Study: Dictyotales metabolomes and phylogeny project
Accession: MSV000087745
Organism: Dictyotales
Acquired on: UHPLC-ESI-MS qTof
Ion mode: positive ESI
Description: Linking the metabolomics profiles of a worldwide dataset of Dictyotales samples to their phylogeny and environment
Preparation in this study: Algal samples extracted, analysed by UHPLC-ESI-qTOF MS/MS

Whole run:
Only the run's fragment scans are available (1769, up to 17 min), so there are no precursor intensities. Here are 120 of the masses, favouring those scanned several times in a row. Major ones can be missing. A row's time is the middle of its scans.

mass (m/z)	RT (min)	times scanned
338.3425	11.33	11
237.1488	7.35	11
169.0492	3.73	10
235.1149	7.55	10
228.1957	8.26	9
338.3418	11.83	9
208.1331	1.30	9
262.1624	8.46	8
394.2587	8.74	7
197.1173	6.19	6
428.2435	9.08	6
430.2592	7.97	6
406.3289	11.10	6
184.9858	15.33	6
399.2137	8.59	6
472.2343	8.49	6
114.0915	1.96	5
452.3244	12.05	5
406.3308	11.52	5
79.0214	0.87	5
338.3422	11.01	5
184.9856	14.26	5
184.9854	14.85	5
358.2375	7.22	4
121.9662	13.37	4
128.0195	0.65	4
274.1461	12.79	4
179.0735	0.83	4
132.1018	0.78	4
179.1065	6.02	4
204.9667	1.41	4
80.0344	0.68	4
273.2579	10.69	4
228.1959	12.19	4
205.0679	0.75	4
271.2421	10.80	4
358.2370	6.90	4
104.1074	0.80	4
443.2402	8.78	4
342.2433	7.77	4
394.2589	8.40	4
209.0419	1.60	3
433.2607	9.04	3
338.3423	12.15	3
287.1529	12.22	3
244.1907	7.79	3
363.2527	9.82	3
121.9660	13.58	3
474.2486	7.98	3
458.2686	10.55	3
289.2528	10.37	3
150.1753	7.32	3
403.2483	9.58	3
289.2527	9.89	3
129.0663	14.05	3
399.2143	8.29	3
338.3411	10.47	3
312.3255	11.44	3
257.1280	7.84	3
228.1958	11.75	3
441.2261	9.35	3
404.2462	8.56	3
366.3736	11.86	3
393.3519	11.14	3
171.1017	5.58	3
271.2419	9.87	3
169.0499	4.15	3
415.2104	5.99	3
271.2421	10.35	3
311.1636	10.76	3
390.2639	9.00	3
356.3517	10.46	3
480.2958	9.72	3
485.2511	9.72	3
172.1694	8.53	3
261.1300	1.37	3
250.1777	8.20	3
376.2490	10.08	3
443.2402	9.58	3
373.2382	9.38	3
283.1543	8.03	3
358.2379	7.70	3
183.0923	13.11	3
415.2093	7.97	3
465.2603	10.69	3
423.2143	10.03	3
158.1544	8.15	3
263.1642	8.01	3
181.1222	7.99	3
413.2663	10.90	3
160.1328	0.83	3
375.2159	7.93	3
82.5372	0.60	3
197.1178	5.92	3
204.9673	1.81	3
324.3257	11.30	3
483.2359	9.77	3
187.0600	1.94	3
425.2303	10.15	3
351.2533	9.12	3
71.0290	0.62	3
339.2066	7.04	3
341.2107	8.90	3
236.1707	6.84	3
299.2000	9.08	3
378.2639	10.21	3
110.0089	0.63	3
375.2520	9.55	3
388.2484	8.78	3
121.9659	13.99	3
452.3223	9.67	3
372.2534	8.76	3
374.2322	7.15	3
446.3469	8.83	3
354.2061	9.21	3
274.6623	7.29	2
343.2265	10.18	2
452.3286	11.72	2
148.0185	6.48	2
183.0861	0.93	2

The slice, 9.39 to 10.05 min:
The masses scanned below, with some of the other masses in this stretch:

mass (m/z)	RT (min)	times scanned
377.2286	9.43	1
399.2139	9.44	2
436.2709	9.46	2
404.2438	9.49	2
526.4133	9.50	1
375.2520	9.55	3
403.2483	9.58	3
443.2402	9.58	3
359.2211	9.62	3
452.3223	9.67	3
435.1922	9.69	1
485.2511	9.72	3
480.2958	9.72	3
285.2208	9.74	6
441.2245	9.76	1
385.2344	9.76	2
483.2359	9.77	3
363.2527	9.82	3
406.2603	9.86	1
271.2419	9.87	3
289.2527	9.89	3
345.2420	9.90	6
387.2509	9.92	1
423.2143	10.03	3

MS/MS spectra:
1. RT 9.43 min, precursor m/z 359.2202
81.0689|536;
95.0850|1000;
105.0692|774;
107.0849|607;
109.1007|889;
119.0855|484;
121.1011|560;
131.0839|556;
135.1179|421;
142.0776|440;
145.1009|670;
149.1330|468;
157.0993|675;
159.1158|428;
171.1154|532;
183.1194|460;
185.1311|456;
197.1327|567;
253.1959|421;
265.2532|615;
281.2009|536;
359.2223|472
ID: Composition C22H31O4+; not identified further.

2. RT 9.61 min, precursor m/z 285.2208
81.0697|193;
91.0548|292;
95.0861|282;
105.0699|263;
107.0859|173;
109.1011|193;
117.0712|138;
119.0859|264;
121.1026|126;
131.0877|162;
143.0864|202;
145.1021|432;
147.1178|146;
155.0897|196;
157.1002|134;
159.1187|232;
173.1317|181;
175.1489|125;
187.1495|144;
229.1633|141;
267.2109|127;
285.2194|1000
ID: Composition C20H29O+; not identified further.
Assigned peaks:
- m/z 81.0697 C6H9+
- m/z 91.0548 C7H7+ loss of C13H22O
- m/z 95.0861 C7H11+ loss of C13H18O
- m/z 105.0699 C8H9+ loss of C12H20O
- m/z 107.0859 C8H11+ loss of C12H18O
- m/z 109.1011 C8H13+ loss of C12H16O
- m/z 119.0859 C9H11+ loss of C11H18O
- m/z 143.0864 C11H11+ loss of C9H18O
- m/z 145.1021 C11H13+ loss of C9H16O
- m/z 147.1178 C11H15+ loss of C9H14O
- m/z 157.1002 C12H13+ loss of C8H16O
- m/z 173.1317 C13H17+ loss of C7H12O
- m/z 175.1489 C13H19+ loss of C7H10O
- m/z 267.2109 C20H27+ loss of H2O
- m/z 285.2194 C20H29O+ (precursor)
Ranked candidates for C20H28O [M+H]+:
- Lynestrenol, C#CC1(O)CCC2C3CCC4=CCCCC4C3CCC21C: 0.11
- 3,4-didehydro retinol, CC(C=CC1=C(C)C=CCC1(C)C)=CC=CC(C)=CCO: 0.06
- something else: 0.83

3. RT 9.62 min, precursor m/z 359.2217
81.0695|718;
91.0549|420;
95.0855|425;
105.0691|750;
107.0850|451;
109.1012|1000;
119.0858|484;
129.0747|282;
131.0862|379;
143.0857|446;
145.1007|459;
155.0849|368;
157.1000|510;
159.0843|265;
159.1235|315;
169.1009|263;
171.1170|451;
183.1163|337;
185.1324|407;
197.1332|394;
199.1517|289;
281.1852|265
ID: Composition C22H31O4+; not identified further.
Assigned peaks:
- m/z 81.0695 C6H9+
- m/z 91.0549 C7H7+
- m/z 95.0855 C7H11+
- m/z 105.0691 C8H9+
- m/z 107.0850 C8H11+
- m/z 109.1012 C8H13+
- m/z 119.0858 C9H11+
- m/z 131.0862 C10H11+
- m/z 143.0857 C11H11+
- m/z 145.1007 C11H13+
- m/z 155.0849 C12H11+
- m/z 169.1009 C13H13+ loss of C9H18O4
- m/z 171.1170 C13H15+ loss of C9H16O4
- m/z 183.1163 C14H15+ loss of C8H16O4
- m/z 185.1324 C14H17+ loss of C8H14O4
- m/z 197.1332 C15H17+ loss of C7H14O4

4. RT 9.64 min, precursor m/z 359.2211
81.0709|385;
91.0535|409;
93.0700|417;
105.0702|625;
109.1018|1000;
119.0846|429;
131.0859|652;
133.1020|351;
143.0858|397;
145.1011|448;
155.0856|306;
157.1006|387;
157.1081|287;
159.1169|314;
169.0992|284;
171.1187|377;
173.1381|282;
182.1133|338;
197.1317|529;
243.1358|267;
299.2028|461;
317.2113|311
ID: Composition C22H31O4+; not identified further.
Assigned peaks:
- m/z 91.0535 C7H7+
- m/z 93.0700 C7H9+
- m/z 105.0702 C8H9+
- m/z 109.1018 C8H13+
- m/z 119.0846 C9H11+
- m/z 131.0859 C10H11+
- m/z 133.1020 C10H13+
- m/z 143.0858 C11H11+
- m/z 145.1011 C11H13+
- m/z 155.0856 C12H11+
- m/z 157.1006 C12H13+
- m/z 159.1169 C12H15+
- m/z 197.1317 C15H17+ loss of C7H14O4
- m/z 317.2113 C20H29O3+ loss of C2H2O

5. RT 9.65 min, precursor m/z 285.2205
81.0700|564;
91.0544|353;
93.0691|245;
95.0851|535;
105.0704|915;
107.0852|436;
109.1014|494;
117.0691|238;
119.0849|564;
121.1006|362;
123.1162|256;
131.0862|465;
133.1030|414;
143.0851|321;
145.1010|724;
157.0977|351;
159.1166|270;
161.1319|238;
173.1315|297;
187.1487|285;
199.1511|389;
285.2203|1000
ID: Composition C20H29O+; not identified further.
Assigned peaks:
- m/z 81.0700 C6H9+
- m/z 91.0544 C7H7+ loss of C13H22O
- m/z 93.0691 C7H9+ loss of C13H20O
- m/z 95.0851 C7H11+ loss of C13H18O
- m/z 105.0704 C8H9+ loss of C12H20O
- m/z 107.0852 C8H11+ loss of C12H18O
- m/z 109.1014 C8H13+ loss of C12H16O
- m/z 117.0691 C9H9+ loss of C11H20O
- m/z 119.0849 C9H11+ loss of C11H18O
- m/z 121.1006 C9H13+ loss of C11H16O
- m/z 123.1162 C9H15+ loss of C11H14O
- m/z 131.0862 C10H11+ loss of C10H18O
- m/z 143.0851 C11H11+ loss of C9H18O
- m/z 145.1010 C11H13+ loss of C9H16O
- m/z 159.1166 C12H15+ loss of C8H14O
- m/z 161.1319 C12H17+ loss of C8H12O
- m/z 173.1315 C13H17+ loss of C7H12O
- m/z 187.1487 C14H19+ loss of C6H10O
- m/z 285.2203 C20H29O+ (precursor)

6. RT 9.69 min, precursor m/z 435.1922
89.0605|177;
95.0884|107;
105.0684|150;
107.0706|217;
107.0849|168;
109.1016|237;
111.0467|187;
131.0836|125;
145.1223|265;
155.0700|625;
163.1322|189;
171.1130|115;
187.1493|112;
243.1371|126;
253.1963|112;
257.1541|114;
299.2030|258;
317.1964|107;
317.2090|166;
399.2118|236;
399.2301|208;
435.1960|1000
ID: Ion C28H28NaO3+, likely [M+Na]+ of C28H28O3; structure open. Class: Prenol lipids.
Assigned peaks:
- m/z 107.0706 C4H11O3+
- m/z 107.0849 C8H11+
- m/z 109.1016 C8H13+
- m/z 145.1223 C8H17O2+
- m/z 155.0700 C8H11O3+
- m/z 163.1322 C8H19O3+
- m/z 243.1371 C16H19O2+ loss of C12H9NaO
- m/z 257.1541 C17H21O2+ loss of C11H7NaO
- m/z 435.1960 C28H28NaO3+ (precursor)
Ranked candidates for C28H28O3 [M+Na]+:
- Adapalene, COc1ccc(-c2ccc3cc(C(=O)O)ccc3c2)cc1C12CC3CC(CC(C3)C1)C2: 0.46
- something else: 0.54

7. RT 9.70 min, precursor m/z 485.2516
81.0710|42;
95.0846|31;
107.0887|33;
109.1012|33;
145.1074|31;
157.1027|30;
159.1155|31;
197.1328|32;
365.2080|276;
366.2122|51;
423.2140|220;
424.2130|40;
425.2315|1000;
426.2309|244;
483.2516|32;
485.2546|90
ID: Ion C26H38NaO7+, likely [M+Na]+ of C26H38O7; structure open.
Assigned peaks:
- m/z 365.2080 C22H30NaO3+ loss of C4H8O4
- m/z 423.2140 C24H32NaO5+ loss of C2H6O2
Ranked candidates for C26H38O7 [M+Na]+:
- C=C1C2CC(O)C3C4(C)CCC(OC(C)=O)C(C)(C)C4CC(OC(C)=O)C3(C2)C1OC(C)=O: 0.13
- CC(=O)OCC=C(C)CCC1C(COC(C)=O)=CCC2C(C)(COC(C)=O)C(=O)CCC12C: 0.04
- something else: 0.83

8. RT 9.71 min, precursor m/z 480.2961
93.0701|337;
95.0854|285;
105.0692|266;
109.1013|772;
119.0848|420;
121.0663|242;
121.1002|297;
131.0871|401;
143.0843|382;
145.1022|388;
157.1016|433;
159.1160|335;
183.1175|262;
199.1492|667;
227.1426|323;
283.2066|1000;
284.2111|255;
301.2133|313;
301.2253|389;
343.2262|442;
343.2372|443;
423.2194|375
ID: Appears at about the same time as scan 7, and together they fit one molecule, C26H38O7, as [M+Na]+ there and [M+NH4]+ here. So this ion is probably C26H42NO7+.
Assigned peaks:
- m/z 93.0701 C7H9+
- m/z 95.0854 C7H11+
- m/z 105.0692 C8H9+
- m/z 109.1013 C8H13+
- m/z 119.0848 C9H11+
- m/z 121.1002 C9H13+
- m/z 157.1016 C12H13+
- m/z 159.1160 C12H15+
- m/z 183.1175 C14H15+
- m/z 199.1492 C15H19+
- m/z 227.1426 C16H19O+
- m/z 283.2066 C20H27O+ loss of C6H15NO6
- m/z 343.2262 C22H31O3+ loss of C4H11NO4

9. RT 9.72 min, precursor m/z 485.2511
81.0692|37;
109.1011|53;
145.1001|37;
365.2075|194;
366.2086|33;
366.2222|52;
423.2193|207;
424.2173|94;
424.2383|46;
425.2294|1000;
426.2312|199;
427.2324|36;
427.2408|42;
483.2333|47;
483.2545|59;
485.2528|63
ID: Ion C26H38NaO7+, likely [M+Na]+ of C26H38O7; structure open. This ion alone may not settle the call.
Assigned peaks:
- m/z 109.1011 C8H13+
- m/z 365.2075 C22H30NaO3+ loss of C4H8O4
- m/z 425.2294 C24H34NaO5+ loss of C2H4O2
- m/z 485.2528 C26H38NaO7+ (precursor)

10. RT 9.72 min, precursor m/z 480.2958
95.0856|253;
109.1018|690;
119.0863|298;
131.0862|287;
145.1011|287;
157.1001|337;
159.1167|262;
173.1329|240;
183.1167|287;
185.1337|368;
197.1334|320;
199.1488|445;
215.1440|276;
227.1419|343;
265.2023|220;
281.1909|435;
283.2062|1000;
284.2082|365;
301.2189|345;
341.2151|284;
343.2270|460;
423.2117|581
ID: Elutes with scan 7, and the two masses fit one molecule, C26H38O7, as [M+Na]+ there and [M+NH4]+ here. That would make the ion C26H42NO7+.
Assigned peaks:
- m/z 95.0856 C7H11+
- m/z 109.1018 C8H13+
- m/z 119.0863 C9H11+
- m/z 131.0862 C10H11+
- m/z 145.1011 C11H13+
- m/z 159.1167 C12H15+
- m/z 173.1329 C13H17+
- m/z 183.1167 C14H15+
- m/z 197.1334 C15H17+
- m/z 199.1488 C15H19+
- m/z 215.1440 C15H19O+
- m/z 227.1419 C16H19O+
- m/z 265.2023 C13H29O5+
- m/z 283.2062 C20H27O+ loss of C6H15NO6
- m/z 343.2270 C22H31O3+ loss of C4H11NO4

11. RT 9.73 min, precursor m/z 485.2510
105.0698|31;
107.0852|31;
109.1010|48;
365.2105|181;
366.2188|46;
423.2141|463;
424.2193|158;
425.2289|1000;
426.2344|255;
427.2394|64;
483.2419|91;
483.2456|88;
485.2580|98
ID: Ion C26H38NaO7+, likely [M+Na]+ of C26H38O7; structure open.
Assigned peaks:
- m/z 109.1010 C8H13+
- m/z 425.2289 C24H34NaO5+ loss of C2H4O2
Ranked candidates for C26H38O7 [M+Na]+:
- C=C1C2CC(O)C3C4(C)CCC(OC(C)=O)C(C)(C)C4CC(OC(C)=O)C3(C2)C1OC(C)=O: 0.13
- CC(=O)OCC=C(C)CCC1C(COC(C)=O)=CCC2C(C)(COC(C)=O)C(=O)CCC12C: 0.04
- something else: 0.83

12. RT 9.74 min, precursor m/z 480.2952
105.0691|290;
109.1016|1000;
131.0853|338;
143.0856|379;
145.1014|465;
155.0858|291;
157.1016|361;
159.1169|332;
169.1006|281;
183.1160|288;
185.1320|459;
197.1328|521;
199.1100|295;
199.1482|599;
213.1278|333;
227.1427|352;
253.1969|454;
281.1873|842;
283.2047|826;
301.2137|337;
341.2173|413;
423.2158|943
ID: Elutes with scan 7, and together they fit one molecule, C26H38O7, as [M+Na]+ there and [M+NH4]+ here. The ion is then C26H42NO7+.
Assigned peaks:
- m/z 105.0691 C8H9+
- m/z 109.1016 C8H13+
- m/z 131.0853 C10H11+
- m/z 143.0856 C11H11+
- m/z 145.1014 C11H13+
- m/z 155.0858 C12H11+
- m/z 157.1016 C12H13+
- m/z 159.1169 C12H15+
- m/z 169.1006 C13H13+
- m/z 183.1160 C14H15+
- m/z 185.1320 C14H17+
- m/z 197.1328 C15H17+
- m/z 199.1482 C15H19+
- m/z 213.1278 C15H17O+
- m/z 227.1427 C16H19O+
- m/z 283.2047 C20H27O+ loss of C6H15NO6

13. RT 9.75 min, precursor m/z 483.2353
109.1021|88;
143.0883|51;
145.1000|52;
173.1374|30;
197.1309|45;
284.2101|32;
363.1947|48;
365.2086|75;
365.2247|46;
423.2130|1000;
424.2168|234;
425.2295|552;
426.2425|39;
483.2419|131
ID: Ion C26H36NaO7+, likely [M+Na]+ of C26H36O7; structure open.
Assigned peaks:
- m/z 109.1021 C8H13+
- m/z 365.2086 C22H30NaO3+ loss of C4H6O4
- m/z 423.2130 C24H32NaO5+ loss of C2H4O2
- m/z 425.2295 C24H34NaO5+ loss of C2H2O2

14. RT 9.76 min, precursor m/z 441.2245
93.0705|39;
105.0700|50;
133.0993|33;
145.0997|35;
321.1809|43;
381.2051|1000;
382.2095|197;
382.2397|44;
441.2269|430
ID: Ion C24H34NaO6+, likely [M+Na]+ of C24H34O6; structure open. Class: Prenol lipids.
Assigned peaks:
- m/z 105.0700 C8H9+
- m/z 321.1809 C20H26NaO2+ loss of C4H8O4
- m/z 441.2269 C24H34NaO6+ (precursor)

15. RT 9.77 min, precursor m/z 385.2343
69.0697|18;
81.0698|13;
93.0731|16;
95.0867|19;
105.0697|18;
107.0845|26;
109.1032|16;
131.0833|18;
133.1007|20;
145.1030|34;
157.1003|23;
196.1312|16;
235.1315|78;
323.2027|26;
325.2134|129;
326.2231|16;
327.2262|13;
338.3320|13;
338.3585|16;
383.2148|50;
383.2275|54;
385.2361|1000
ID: Ion C22H34NaO4+, likely [M+Na]+ of C22H34O4; structure open.
Assigned peaks:
- m/z 69.0697 C5H9+
- m/z 81.0698 C6H9+
- m/z 105.0697 C8H9+
- m/z 133.1007 C10H13+
- m/z 157.1003 C12H13+
- m/z 325.2134 C20H30NaO2+ loss of C2H4O2
- m/z 385.2361 C22H34NaO4+ (precursor)
Ranked candidates for C22H34O4 [M+Na]+:
- Rotundifuran, CC(=O)OC1CC(C)C(O)(CCc2ccoc2)C2(C)CCCC(C)(C)C12: 0.15
- Epoxysiderol, CC(=O)OC1CC2C(C)(CO)CCCC2(C)C2CCC3CC12C1OC31C: 0.04
- something else: 0.81

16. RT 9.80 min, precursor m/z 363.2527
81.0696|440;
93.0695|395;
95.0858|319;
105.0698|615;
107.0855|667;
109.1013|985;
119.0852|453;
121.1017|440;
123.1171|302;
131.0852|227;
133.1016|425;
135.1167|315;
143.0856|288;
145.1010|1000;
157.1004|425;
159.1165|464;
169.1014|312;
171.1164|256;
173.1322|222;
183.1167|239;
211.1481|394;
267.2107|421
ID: Elutes with scan 15, and the two masses fit one molecule, C22H34O4, as [M+Na]+ there and [M+H]+ here. So this ion is probably C22H35O4+.
Assigned peaks:
- m/z 81.0696 C6H9+
- m/z 93.0695 C7H9+
- m/z 95.0858 C7H11+
- m/z 105.0698 C8H9+
- m/z 107.0855 C8H11+
- m/z 109.1013 C8H13+
- m/z 119.0852 C9H11+
- m/z 121.1017 C9H13+
- m/z 123.1171 C9H15+
- m/z 131.0852 C10H11+
- m/z 133.1016 C10H13+
- m/z 135.1167 C10H15+
- m/z 143.0856 C11H11+
- m/z 145.1010 C11H13+
- m/z 157.1004 C12H13+
- m/z 159.1165 C12H15+
- m/z 169.1014 C13H13+
- m/z 171.1164 C13H15+ loss of C9H20O4
- m/z 173.1322 C13H17+ loss of C9H18O4
- m/z 183.1167 C14H15+
- m/z 267.2107 C20H27+

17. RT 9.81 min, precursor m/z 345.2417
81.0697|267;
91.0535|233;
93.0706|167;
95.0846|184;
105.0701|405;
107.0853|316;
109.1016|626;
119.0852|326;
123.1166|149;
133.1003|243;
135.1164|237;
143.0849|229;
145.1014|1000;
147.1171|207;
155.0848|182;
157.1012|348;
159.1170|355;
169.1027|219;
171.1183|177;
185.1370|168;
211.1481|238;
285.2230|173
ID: Level 3: related to the [M+H-H2O]+ ion of [12-hydroxy-6-(hydroxymethyl)-10-methyl-2-(4-methylpent-3-enyl)dodeca-2,6,10-trienyl] acetate, CC(=O)OCC(=CCCC(=CCCC(C)=CCO)CO)CCC=C(C)C, with -H2 (-2.0157 Da). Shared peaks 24, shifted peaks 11. That gives C22H33O3+. The link is tentative.
Assigned peaks:
- m/z 81.0697 C6H9+
- m/z 91.0535 C7H7+
- m/z 93.0706 C7H9+
- m/z 95.0846 C7H11+
- m/z 105.0701 C8H9+
- m/z 107.0853 C8H11+
- m/z 109.1016 C8H13+
- m/z 119.0852 C9H11+
- m/z 123.1166 C9H15+
- m/z 133.1003 C10H13+
- m/z 135.1164 C10H15+
- m/z 143.0849 C11H11+
- m/z 145.1014 C11H13+
- m/z 147.1171 C11H15+ loss of C11H18O3
- m/z 155.0848 C12H11+ loss of C10H22O3
- m/z 157.1012 C12H13+ loss of C10H20O3
- m/z 159.1170 C12H15+ loss of C10H18O3
- m/z 211.1481 C16H19+ loss of C6H14O3

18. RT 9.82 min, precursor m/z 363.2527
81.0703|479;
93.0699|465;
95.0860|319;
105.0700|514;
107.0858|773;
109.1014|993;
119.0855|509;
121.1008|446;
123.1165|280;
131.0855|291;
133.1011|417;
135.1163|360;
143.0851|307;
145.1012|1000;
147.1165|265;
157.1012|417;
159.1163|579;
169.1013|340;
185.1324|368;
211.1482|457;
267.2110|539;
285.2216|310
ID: Comes out with scan 15, and together they fit one molecule, C22H34O4, as [M+Na]+ there and [M+H]+ here. The ion is then C22H35O4+.
Assigned peaks:
- m/z 81.0703 C6H9+
- m/z 93.0699 C7H9+
- m/z 95.0860 C7H11+
- m/z 105.0700 C8H9+
- m/z 107.0858 C8H11+
- m/z 109.1014 C8H13+
- m/z 119.0855 C9H11+
- m/z 121.1008 C9H13+
- m/z 123.1165 C9H15+
- m/z 131.0855 C10H11+
- m/z 133.1011 C10H13+
- m/z 135.1163 C10H15+
- m/z 143.0851 C11H11+
- m/z 145.1012 C11H13+
- m/z 147.1165 C11H15+
- m/z 157.1012 C12H13+
- m/z 159.1163 C12H15+
- m/z 169.1013 C13H13+
- m/z 185.1324 C14H17+ loss of C8H18O4
- m/z 267.2110 C20H27+
- m/z 285.2216 C20H29O+ loss of C2H6O3

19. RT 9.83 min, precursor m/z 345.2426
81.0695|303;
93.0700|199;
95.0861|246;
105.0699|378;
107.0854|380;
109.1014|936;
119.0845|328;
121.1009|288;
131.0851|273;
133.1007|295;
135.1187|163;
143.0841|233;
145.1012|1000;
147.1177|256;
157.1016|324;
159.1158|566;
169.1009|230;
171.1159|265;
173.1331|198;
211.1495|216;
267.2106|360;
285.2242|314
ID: Composition C22H33O3+; not identified further.
Assigned peaks:
- m/z 81.0695 C6H9+
- m/z 93.0700 C7H9+
- m/z 95.0861 C7H11+
- m/z 105.0699 C8H9+
- m/z 107.0854 C8H11+
- m/z 109.1014 C8H13+
- m/z 121.1009 C9H13+
- m/z 131.0851 C10H11+
- m/z 133.1007 C10H13+
- m/z 145.1012 C11H13+
- m/z 147.1177 C11H15+ loss of C11H18O3
- m/z 157.1016 C12H13+ loss of C10H20O3
- m/z 159.1158 C12H15+ loss of C10H18O3
- m/z 169.1009 C13H13+ loss of C9H20O3
- m/z 171.1159 C13H15+ loss of C9H18O3
- m/z 173.1331 C13H17+ loss of C9H16O3
- m/z 267.2106 C20H27+ loss of C2H6O3

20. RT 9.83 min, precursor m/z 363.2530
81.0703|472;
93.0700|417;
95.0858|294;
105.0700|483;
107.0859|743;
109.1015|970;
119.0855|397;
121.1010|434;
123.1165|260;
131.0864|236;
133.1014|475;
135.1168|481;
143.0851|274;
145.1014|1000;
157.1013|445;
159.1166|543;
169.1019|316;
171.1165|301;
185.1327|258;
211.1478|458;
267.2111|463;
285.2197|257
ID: Comes out with scan 15, and the two masses fit one molecule, C22H34O4, as [M+Na]+ there and [M+H]+ here. The ion is then C22H35O4+.
Assigned peaks:
- m/z 81.0703 C6H9+
- m/z 93.0700 C7H9+
- m/z 95.0858 C7H11+
- m/z 105.0700 C8H9+
- m/z 107.0859 C8H11+
- m/z 109.1015 C8H13+
- m/z 119.0855 C9H11+
- m/z 121.1010 C9H13+
- m/z 123.1165 C9H15+
- m/z 131.0864 C10H11+
- m/z 133.1014 C10H13+
- m/z 135.1168 C10H15+
- m/z 143.0851 C11H11+
- m/z 145.1014 C11H13+
- m/z 157.1013 C12H13+
- m/z 159.1166 C12H15+
- m/z 169.1019 C13H13+
- m/z 171.1165 C13H15+ loss of C9H20O4
- m/z 185.1327 C14H17+ loss of C8H18O4
- m/z 267.2111 C20H27+
- m/z 285.2197 C20H29O+ loss of C2H6O3

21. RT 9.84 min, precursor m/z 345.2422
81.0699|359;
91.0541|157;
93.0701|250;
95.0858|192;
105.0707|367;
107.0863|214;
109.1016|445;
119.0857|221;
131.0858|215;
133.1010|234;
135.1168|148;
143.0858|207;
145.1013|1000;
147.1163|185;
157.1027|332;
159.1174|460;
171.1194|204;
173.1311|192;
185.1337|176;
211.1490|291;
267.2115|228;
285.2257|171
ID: Composition C22H33O3+; not identified further.
Assigned peaks:
- m/z 81.0699 C6H9+
- m/z 91.0541 C7H7+
- m/z 93.0701 C7H9+
- m/z 95.0858 C7H11+
- m/z 105.0707 C8H9+
- m/z 107.0863 C8H11+
- m/z 109.1016 C8H13+
- m/z 119.0857 C9H11+
- m/z 131.0858 C10H11+
- m/z 133.1010 C10H13+
- m/z 135.1168 C10H15+
- m/z 143.0858 C11H11+
- m/z 145.1013 C11H13+
- m/z 147.1163 C11H15+ loss of C11H18O3
- m/z 159.1174 C12H15+ loss of C10H18O3
- m/z 211.1490 C16H19+ loss of C6H14O3
- m/z 267.2115 C20H27+ loss of C2H6O3

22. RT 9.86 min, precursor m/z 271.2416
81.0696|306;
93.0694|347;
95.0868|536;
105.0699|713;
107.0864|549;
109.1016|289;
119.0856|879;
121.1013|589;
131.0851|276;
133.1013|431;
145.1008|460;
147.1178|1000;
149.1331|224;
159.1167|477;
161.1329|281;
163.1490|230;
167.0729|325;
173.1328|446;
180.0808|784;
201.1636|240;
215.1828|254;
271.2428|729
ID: Composition C20H31+; not identified further.
Assigned peaks:
- m/z 81.0696 C6H9+ loss of C14H22
- m/z 93.0694 C7H9+ loss of C13H22
- m/z 105.0699 C8H9+ loss of C12H22
- m/z 107.0864 C8H11+ loss of C12H20
- m/z 109.1016 C8H13+ loss of C12H18
- m/z 119.0856 C9H11+ loss of C11H20
- m/z 121.1013 C9H13+ loss of C11H18
- m/z 131.0851 C10H11+ loss of C10H20
- m/z 133.1013 C10H13+ loss of C10H18
- m/z 145.1008 C11H13+ loss of C9H18
- m/z 147.1178 C11H15+ loss of C9H16
- m/z 149.1331 C11H17+ loss of C9H14
- m/z 159.1167 C12H15+ loss of C8H16
- m/z 161.1329 C12H17+ loss of C8H14
- m/z 163.1490 C12H19+ loss of C8H12
- m/z 173.1328 C13H17+ loss of C7H14
- m/z 201.1636 C15H21+ loss of C5H10
- m/z 271.2428 C20H31+ (precursor)

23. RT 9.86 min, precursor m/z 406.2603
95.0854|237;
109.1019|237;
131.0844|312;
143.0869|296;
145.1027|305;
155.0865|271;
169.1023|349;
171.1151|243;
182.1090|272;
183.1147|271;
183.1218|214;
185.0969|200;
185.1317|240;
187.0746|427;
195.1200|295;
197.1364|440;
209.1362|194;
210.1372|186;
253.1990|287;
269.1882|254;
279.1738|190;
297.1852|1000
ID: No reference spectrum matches. No formula scored well. Low-mass fragments fit 109.1019 C8H13+, 95.0854 C7H11+.

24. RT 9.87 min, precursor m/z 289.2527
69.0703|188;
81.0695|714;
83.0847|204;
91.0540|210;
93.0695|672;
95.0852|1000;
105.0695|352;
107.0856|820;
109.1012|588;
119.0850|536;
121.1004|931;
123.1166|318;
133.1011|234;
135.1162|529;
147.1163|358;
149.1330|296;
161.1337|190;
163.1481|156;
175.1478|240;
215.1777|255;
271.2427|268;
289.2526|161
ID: Composition C20H33O+; not identified further.
Assigned peaks:
- m/z 69.0703 C5H9+
- m/z 81.0695 C6H9+
- m/z 83.0847 C6H11+
- m/z 91.0540 C7H7+ loss of C13H26O
- m/z 93.0695 C7H9+ loss of C13H24O
- m/z 95.0852 C7H11+ loss of C13H22O
- m/z 105.0695 C8H9+ loss of C12H24O
- m/z 107.0856 C8H11+ loss of C12H22O
- m/z 109.1012 C8H13+ loss of C12H20O
- m/z 119.0850 C9H11+ loss of C11H22O
- m/z 121.1004 C9H13+ loss of C11H20O
- m/z 123.1166 C9H15+ loss of C11H18O
- m/z 133.1011 C10H13+ loss of C10H20O
- m/z 135.1162 C10H15+ loss of C10H18O
- m/z 147.1163 C11H15+ loss of C9H18O
- m/z 149.1330 C11H17+ loss of C9H16O
- m/z 163.1481 C12H19+ loss of C8H14O
- m/z 175.1478 C13H19+ loss of C7H14O
- m/z 271.2427 C20H31+ loss of H2O
- m/z 289.2526 C20H33O+ (precursor)

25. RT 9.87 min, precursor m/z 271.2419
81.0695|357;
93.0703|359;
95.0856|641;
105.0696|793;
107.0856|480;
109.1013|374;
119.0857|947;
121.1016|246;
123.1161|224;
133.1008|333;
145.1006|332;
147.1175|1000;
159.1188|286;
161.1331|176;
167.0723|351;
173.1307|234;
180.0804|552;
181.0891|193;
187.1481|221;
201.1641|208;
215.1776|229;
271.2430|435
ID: Composition C20H31+; not identified further.
Assigned peaks:
- m/z 81.0695 C6H9+ loss of C14H22
- m/z 93.0703 C7H9+ loss of C13H22
- m/z 95.0856 C7H11+ loss of C13H20
- m/z 105.0696 C8H9+ loss of C12H22
- m/z 107.0856 C8H11+ loss of C12H20
- m/z 109.1013 C8H13+ loss of C12H18
- m/z 119.0857 C9H11+ loss of C11H20
- m/z 121.1016 C9H13+ loss of C11H18
- m/z 123.1161 C9H15+ loss of C11H16
- m/z 133.1008 C10H13+ loss of C10H18
- m/z 145.1006 C11H13+ loss of C9H18
- m/z 147.1175 C11H15+ loss of C9H16
- m/z 161.1331 C12H17+ loss of C8H14
- m/z 187.1481 C14H19+ loss of C6H12
- m/z 201.1641 C15H21+ loss of C5H10
- m/z 271.2430 C20H31+ (precursor)

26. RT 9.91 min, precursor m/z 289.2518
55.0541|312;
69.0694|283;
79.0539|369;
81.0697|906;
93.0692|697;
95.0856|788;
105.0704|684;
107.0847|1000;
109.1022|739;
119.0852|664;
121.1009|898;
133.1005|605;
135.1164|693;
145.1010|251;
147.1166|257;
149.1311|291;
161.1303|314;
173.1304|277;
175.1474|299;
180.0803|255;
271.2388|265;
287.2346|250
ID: Composition C20H33O+; not identified further.
Assigned peaks:
- m/z 55.0541 C4H7+
- m/z 69.0694 C5H9+
- m/z 79.0539 C6H7+
- m/z 81.0697 C6H9+
- m/z 93.0692 C7H9+ loss of C13H24O
- m/z 95.0856 C7H11+ loss of C13H22O
- m/z 105.0704 C8H9+ loss of C12H24O
- m/z 107.0847 C8H11+ loss of C12H22O
- m/z 119.0852 C9H11+ loss of C11H22O
- m/z 121.1009 C9H13+ loss of C11H20O
- m/z 133.1005 C10H13+ loss of C10H20O
- m/z 135.1164 C10H15+ loss of C10H18O
- m/z 145.1010 C11H13+ loss of C9H20O
- m/z 147.1166 C11H15+ loss of C9H18O
- m/z 175.1474 C13H19+ loss of C7H14O

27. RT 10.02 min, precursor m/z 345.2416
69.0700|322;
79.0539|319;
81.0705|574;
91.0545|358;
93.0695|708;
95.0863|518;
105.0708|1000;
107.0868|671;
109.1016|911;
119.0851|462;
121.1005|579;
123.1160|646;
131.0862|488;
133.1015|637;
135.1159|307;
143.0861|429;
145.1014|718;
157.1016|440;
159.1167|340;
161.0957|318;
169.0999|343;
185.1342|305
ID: Composition C22H33O3+; not identified further.
Assigned peaks:
- m/z 69.0700 C5H9+
- m/z 79.0539 C6H7+
- m/z 81.0705 C6H9+
- m/z 91.0545 C7H7+
- m/z 93.0695 C7H9+
- m/z 95.0863 C7H11+
- m/z 105.0708 C8H9+
- m/z 109.1016 C8H13+
- m/z 119.0851 C9H11+
- m/z 121.1005 C9H13+
- m/z 123.1160 C9H15+
- m/z 131.0862 C10H11+
- m/z 133.1015 C10H13+
- m/z 135.1159 C10H15+
- m/z 143.0861 C11H11+
- m/z 145.1014 C11H13+
- m/z 157.1016 C12H13+ loss of C10H20O3
- m/z 159.1167 C12H15+ loss of C10H18O3
- m/z 161.0957 C11H13O+ loss of C11H20O2

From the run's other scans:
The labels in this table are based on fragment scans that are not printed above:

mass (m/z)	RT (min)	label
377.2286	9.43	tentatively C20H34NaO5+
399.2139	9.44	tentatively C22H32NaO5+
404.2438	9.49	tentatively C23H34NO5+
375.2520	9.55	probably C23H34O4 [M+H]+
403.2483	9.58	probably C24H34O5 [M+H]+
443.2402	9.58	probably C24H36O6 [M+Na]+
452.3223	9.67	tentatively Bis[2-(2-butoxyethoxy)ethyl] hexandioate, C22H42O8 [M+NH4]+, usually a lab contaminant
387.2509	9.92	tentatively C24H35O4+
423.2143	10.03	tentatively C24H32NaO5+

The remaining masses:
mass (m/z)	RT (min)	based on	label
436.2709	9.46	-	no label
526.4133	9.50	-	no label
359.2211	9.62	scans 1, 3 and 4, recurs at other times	probably C22H31O4+ (perhaps background, or a peak's tail)
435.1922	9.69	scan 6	probably C28H28O3 [M+Na]+
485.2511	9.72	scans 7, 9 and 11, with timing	probably [M+Na]+ of the molecule that gives 480.2958 (C26H38O7)
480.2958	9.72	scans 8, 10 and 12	probably C26H38O7 [M+NH4]+
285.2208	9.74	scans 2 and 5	C20H29O+
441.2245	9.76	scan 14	probably C24H34O6 [M+Na]+
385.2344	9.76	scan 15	probably C22H34O4 [M+Na]+
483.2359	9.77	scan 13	probably C26H36O7 [M+Na]+
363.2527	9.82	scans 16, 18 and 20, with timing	probably [M+H]+ of the molecule that gives 385.2344 (C22H34O4)
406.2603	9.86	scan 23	no label
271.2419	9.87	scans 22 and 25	C20H31+
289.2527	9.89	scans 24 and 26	C20H33O+
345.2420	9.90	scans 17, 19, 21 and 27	C22H33O3+

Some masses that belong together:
- At 9.72 min, 2 masses probably come from one molecule, C26H38O7: 480.2958 [M+NH4]+ and 485.2511 [M+Na]+.
- At 9.76 min, 2 masses probably come from one molecule, C22H34O4: 385.2344 [M+Na]+ and 363.2527 [M+H]+.